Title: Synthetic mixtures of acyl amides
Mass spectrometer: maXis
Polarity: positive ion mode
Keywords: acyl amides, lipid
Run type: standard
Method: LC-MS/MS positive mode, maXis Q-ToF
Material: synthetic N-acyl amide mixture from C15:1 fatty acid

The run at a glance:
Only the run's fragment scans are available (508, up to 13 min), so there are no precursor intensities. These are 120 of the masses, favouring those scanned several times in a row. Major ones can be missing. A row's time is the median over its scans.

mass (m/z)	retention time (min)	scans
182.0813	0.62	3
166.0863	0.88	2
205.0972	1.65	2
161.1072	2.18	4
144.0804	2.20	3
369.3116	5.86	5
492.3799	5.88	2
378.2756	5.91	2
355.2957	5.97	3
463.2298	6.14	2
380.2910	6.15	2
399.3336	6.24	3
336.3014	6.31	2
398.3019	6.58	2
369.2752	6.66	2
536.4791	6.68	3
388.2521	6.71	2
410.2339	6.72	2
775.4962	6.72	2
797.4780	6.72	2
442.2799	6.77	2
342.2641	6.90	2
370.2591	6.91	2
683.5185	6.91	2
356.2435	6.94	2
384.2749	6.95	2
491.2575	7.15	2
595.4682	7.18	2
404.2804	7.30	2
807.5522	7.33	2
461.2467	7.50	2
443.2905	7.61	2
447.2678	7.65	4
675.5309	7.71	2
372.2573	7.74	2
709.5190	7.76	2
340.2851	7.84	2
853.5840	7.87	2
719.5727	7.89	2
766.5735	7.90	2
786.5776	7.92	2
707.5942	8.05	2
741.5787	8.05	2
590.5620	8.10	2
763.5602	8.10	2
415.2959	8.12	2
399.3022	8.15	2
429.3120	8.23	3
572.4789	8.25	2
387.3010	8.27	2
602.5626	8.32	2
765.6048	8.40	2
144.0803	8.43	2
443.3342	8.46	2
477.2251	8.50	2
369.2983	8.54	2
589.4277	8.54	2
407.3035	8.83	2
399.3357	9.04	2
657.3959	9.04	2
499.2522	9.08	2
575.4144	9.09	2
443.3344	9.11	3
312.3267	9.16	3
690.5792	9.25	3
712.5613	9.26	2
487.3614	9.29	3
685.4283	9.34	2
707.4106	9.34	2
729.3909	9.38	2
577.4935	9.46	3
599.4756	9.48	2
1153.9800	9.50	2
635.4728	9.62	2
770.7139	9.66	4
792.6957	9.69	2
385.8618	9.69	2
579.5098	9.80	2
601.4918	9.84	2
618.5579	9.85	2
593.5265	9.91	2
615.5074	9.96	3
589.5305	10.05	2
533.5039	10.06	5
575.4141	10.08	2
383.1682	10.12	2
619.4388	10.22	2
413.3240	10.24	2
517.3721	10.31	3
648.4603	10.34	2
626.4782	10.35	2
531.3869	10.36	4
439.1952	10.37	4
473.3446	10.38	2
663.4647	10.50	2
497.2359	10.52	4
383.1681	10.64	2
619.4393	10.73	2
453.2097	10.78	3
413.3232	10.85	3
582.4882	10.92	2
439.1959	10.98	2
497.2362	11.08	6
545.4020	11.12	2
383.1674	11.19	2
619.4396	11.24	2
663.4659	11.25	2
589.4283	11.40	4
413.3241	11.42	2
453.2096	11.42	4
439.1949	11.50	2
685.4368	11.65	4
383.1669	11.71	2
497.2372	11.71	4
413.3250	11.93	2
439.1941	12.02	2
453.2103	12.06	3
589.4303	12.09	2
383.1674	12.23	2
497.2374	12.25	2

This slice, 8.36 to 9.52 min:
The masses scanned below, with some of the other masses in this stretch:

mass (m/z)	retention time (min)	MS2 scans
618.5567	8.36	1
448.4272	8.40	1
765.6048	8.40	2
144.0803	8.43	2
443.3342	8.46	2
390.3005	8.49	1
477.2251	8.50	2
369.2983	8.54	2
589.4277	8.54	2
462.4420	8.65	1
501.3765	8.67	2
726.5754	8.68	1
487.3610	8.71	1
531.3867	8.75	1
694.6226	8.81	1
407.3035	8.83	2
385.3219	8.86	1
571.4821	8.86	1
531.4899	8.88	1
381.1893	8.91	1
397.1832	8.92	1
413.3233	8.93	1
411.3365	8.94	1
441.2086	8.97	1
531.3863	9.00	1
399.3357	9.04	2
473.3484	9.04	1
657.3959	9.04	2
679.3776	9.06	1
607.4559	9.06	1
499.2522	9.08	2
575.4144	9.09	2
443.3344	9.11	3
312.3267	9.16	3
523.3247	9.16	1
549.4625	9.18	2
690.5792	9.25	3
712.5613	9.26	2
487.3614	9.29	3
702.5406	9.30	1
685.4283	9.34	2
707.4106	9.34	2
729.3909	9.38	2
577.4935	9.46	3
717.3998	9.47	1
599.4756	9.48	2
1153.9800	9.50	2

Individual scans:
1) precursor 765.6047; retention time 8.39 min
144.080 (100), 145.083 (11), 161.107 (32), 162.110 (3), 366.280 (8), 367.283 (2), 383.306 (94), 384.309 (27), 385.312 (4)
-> Possibly a dimer of the ion at 383.306. Fragments with one fitting formula: 161.107 C10H13N2+, 144.080 C10H10N+. No confident formula. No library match.

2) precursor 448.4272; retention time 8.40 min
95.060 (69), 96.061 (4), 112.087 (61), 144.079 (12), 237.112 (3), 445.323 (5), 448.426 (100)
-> Ion C28H54N3O+, likely [M+H]+ of C28H53N3O; structure open. (p = 0.98). Class: Fatty Acyls.
Peaks:
  448.426 C28H54N3O+ (precursor)
  112.087 C5H10N3+
  95.060 C5H7N2+
Chance of each structure for C28H53N3O [M+H]+:
  histamine-C23:0, CCCCCCCCCCCCCCCCCCCCCCC(=O)NCCc1ncc[nH]1: 10%
  none of these: 90%

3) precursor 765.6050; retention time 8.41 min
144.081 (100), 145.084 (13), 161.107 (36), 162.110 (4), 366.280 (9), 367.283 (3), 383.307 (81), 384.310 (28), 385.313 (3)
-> Possibly a dimer of the ion at 383.307. Fragments with one fitting formula: 161.107 C10H13N2+, 144.081 C10H10N+. No confident formula. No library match.

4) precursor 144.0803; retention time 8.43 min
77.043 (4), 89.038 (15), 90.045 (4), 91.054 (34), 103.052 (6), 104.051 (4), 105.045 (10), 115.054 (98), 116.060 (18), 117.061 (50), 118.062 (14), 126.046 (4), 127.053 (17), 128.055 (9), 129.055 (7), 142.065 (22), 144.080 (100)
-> Ion formula C10H10N+; adduct and structure open. (p = 1.00). Class: Indoles and derivatives.
Peaks:
  144.080 C10H10N+ (precursor)
  127.053 C10H7+ loss of NH3
  115.054 C9H7+ loss of CH3N
  91.054 C7H7+ loss of C3H3N
  89.038 C7H5+ loss of C3H5N

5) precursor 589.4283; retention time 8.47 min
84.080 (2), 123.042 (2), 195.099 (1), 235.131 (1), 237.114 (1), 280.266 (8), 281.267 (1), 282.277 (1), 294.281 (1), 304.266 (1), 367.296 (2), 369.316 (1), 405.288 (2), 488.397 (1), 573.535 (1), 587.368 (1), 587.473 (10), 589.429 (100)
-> Fragments with one fitting formula: 84.080 C5H10N+. No confident formula. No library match.

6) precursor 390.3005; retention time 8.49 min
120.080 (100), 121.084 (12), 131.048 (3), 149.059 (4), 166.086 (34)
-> Putatively Phe-C15:0 (C24H39NO3, [M+H]+): CCCCCCCCCCCCCCC(=O)NC(Cc1ccccc1)C(=O)O The spectrum does not place double bonds or branches.
Peaks:
  166.086 C9H12NO2+
  149.059 C9H9O2+
  131.048 C9H7O+
  120.080 C8H10N+

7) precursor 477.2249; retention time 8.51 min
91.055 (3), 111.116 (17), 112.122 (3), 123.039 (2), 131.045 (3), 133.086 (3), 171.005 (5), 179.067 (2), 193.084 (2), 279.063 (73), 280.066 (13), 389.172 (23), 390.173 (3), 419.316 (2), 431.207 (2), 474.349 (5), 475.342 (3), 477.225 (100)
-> Ion formula C27H34NaO6+; adduct and structure open.

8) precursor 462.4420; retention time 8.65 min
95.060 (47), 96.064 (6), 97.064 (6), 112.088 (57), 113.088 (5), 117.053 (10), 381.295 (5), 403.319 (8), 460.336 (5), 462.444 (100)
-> Fragments with one fitting formula: 95.060 C5H7N2+. Candidate ion formulas, none certain: C29H56N3O+ 0.21. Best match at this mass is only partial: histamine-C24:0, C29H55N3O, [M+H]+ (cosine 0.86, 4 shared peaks).

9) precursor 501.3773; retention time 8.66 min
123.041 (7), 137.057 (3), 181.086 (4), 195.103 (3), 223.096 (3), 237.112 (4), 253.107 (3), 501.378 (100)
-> Tentative composition C31H50NO4+. The selected precursor is its M+1 isotope peak. (p = 0.50)

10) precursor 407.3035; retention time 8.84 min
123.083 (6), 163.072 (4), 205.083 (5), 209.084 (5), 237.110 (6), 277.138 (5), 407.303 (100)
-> Ion formula C25H40N2NaO+; adduct and structure open. Another ion of the same compound would help confirm this.

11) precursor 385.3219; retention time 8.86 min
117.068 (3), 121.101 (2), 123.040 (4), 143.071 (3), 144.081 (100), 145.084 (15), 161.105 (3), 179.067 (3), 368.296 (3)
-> Tentative composition C25H41N2O+. Another ion of the same compound would help confirm this. (p = 0.54).
Peaks:
  144.081 C10H10N+

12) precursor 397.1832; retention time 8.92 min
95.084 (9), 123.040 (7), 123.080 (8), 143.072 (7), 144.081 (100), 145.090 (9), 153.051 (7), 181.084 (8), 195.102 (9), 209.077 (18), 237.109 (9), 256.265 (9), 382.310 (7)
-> Ion formula C18H30NaO8+; adduct and structure open. A better scan would help confirm this. Some main peaks are unassigned, so the spectrum may be mixed.

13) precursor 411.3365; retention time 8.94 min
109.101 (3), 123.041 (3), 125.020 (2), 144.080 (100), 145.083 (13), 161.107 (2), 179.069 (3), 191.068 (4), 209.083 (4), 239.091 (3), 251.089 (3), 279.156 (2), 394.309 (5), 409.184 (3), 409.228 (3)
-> Candidate ion formulas, none certain: C27H43N2O+ 0.79. If right, neutral C27H42N2O, [M+H]+. Under C27H43N2O+: peaks explained: 394.309 C27H40NO+, 144.080 C10H10N+. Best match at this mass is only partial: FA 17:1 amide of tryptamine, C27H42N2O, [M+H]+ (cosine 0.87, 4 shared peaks).

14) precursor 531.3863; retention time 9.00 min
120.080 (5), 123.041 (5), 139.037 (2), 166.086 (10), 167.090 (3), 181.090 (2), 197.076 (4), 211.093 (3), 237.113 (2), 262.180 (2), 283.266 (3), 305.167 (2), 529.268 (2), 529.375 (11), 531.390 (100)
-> Fragments with one fitting formula: 166.086 C9H12NO2+, 120.080 C8H10N+. No confident formula. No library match.

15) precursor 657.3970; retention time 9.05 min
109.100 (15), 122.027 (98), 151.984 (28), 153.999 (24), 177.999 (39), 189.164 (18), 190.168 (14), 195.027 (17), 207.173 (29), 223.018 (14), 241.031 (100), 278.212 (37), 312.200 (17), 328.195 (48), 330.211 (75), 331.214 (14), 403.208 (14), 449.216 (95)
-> No confident formula. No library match.

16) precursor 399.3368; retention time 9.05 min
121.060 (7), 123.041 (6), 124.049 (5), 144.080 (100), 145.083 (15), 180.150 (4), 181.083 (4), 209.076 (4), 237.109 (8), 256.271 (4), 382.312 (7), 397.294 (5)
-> Tentative composition C26H43N2O+. A better scan would help confirm this. (p = 0.55).
Peaks:
  144.080 C10H10N+
Chance of each structure for C26H42N2O [M+H]+:
  N-Palmitoyltryptamine, CCCCCCCCCCCCCCCC(=O)NCCc1c[nH]c2ccccc12: 28%
  none of these: 72%

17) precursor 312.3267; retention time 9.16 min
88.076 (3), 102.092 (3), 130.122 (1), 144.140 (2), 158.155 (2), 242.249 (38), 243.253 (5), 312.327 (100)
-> Fragments with one fitting formula: 102.092 C5H12NO+, 88.076 C4H10NO+. No confident formula. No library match.

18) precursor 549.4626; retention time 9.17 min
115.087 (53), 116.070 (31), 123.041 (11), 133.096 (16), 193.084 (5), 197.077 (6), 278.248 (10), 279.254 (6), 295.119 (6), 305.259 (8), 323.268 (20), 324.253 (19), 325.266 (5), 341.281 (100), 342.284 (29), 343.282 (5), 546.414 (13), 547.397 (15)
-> Ion C33H61N2O4+, likely [M+H]+ of C33H60N2O4; structure open.

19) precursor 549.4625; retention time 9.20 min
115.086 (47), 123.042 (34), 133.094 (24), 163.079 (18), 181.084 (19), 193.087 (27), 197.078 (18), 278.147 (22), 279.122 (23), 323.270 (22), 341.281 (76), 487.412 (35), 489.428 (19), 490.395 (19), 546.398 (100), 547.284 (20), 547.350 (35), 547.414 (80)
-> Ion formula C33H61N2O4+; adduct and structure open. A better scan would help confirm this. Some main peaks are unassigned, so the spectrum may be mixed.

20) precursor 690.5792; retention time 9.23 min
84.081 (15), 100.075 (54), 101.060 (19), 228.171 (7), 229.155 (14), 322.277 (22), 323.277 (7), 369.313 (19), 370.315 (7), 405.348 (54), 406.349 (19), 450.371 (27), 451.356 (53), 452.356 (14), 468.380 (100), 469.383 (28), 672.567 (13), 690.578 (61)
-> Losses from the precursor: H2O to 672.567. Fragments with one fitting formula: 101.060 C5H9O2+, 100.075 C5H10NO+. No confident formula. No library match.

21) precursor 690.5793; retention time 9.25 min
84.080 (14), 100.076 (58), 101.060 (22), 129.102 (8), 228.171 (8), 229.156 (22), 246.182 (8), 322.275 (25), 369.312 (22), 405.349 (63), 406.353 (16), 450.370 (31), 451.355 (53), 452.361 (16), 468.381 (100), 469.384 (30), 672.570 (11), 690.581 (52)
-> Candidate ion formulas, none certain: C39H81NO6P+ 0.80. If right, neutral C39H80NO6P, [M+H]+. Under C39H81NO6P+: assigned product ions: 672.570 C39H79NO5P+, 468.381 C24H55NO5P+, 451.355 C24H52O5P+, 450.370 C24H53NO4P+, 405.349 C23H50O3P+, 322.275 C20H36NO2+, 101.060 C5H9O2+, 100.076 C5H10NO+, 84.080 C5H10N+. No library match.

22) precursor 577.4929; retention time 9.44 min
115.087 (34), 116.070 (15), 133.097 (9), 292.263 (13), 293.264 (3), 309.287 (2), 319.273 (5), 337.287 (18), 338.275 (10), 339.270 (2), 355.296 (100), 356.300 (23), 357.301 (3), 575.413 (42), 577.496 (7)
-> Fragments with one fitting formula: 133.097 C5H13N2O2+, 116.070 C5H10NO2+, 115.087 C5H11N2O+. No confident formula. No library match.

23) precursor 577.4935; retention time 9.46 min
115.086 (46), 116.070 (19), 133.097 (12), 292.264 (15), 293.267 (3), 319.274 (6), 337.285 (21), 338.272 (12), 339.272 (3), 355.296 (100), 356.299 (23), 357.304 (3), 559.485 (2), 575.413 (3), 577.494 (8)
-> Candidate ion formulas, none certain: C35H65N2O4+ 0.85. If right, neutral C35H64N2O4, [M+H]+. Under C35H65N2O4+: fragments: 355.296 C20H39N2O3+, 337.285 C20H37N2O2+, 319.274 C20H35N2O+, 292.264 C19H34NO+, 133.097 C5H13N2O2+, 116.070 C5H10NO2+, 115.086 C5H11N2O+. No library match.

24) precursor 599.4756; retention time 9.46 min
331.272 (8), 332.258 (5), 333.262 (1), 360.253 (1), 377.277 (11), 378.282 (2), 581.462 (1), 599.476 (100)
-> Candidate ion formulas, none certain: C35H64N2NaO4+ 0.78. If right, neutral C35H64N2O4, [M+Na]+. Under C35H64N2NaO4+: peaks explained: 581.462 C35H62N2NaO3+, 377.277 C20H38N2NaO3+, 360.253 C22H34NO3+, 332.258 C21H34NO2+, 331.272 C19H36N2NaO+. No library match.

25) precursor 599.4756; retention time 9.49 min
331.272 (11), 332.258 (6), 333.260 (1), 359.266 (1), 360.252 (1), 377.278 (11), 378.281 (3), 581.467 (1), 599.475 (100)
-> Candidate ion formulas, none certain: C35H64N2NaO4+ 0.77. If right, neutral C35H64N2O4, [M+Na]+. Under C35H64N2NaO4+: assigned ions: 377.278 C20H38N2NaO3+, 360.252 C22H34NO3+, 359.266 C20H36N2NaO2+, 332.258 C21H34NO2+, 331.272 C19H36N2NaO+. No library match.

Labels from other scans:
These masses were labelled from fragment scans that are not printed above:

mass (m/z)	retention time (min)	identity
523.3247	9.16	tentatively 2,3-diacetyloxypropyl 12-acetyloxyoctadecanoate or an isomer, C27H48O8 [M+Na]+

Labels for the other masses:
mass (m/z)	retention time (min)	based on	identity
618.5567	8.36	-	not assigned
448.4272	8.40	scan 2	probably C28H53N3O [M+H]+
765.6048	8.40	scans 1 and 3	not assigned
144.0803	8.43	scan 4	C10H10N+
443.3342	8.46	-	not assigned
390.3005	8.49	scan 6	putatively Phe-C15:0 or an isomer, C24H39NO3 [M+H]+
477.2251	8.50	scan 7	probably C27H34NaO6+
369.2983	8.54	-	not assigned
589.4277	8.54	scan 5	not assigned
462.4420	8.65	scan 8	not assigned
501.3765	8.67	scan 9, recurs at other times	perhaps an isotope peak of C31H50NO4+ (perhaps background, or a peak's tail)
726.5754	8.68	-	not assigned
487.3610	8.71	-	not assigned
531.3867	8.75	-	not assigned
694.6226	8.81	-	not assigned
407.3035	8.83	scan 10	probably C25H40N2NaO+
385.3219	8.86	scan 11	tentatively C25H41N2O+
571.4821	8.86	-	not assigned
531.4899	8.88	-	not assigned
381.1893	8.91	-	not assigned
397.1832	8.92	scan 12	probably C18H30NaO8+ (the spectrum may be mixed)
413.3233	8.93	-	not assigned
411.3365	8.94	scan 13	not assigned
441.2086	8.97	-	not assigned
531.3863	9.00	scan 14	not assigned
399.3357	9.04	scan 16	tentatively C26H43N2O+
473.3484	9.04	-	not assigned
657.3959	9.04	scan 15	not assigned
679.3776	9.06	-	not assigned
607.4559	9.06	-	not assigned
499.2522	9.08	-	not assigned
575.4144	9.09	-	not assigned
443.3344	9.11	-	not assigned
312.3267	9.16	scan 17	not assigned
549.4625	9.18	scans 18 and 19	probably C33H60N2O4 [M+H]+
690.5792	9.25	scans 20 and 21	not assigned
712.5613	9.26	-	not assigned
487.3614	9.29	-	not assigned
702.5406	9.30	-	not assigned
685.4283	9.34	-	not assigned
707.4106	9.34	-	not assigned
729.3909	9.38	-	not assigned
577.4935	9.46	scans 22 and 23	not assigned
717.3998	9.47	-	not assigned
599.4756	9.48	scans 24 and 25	not assigned
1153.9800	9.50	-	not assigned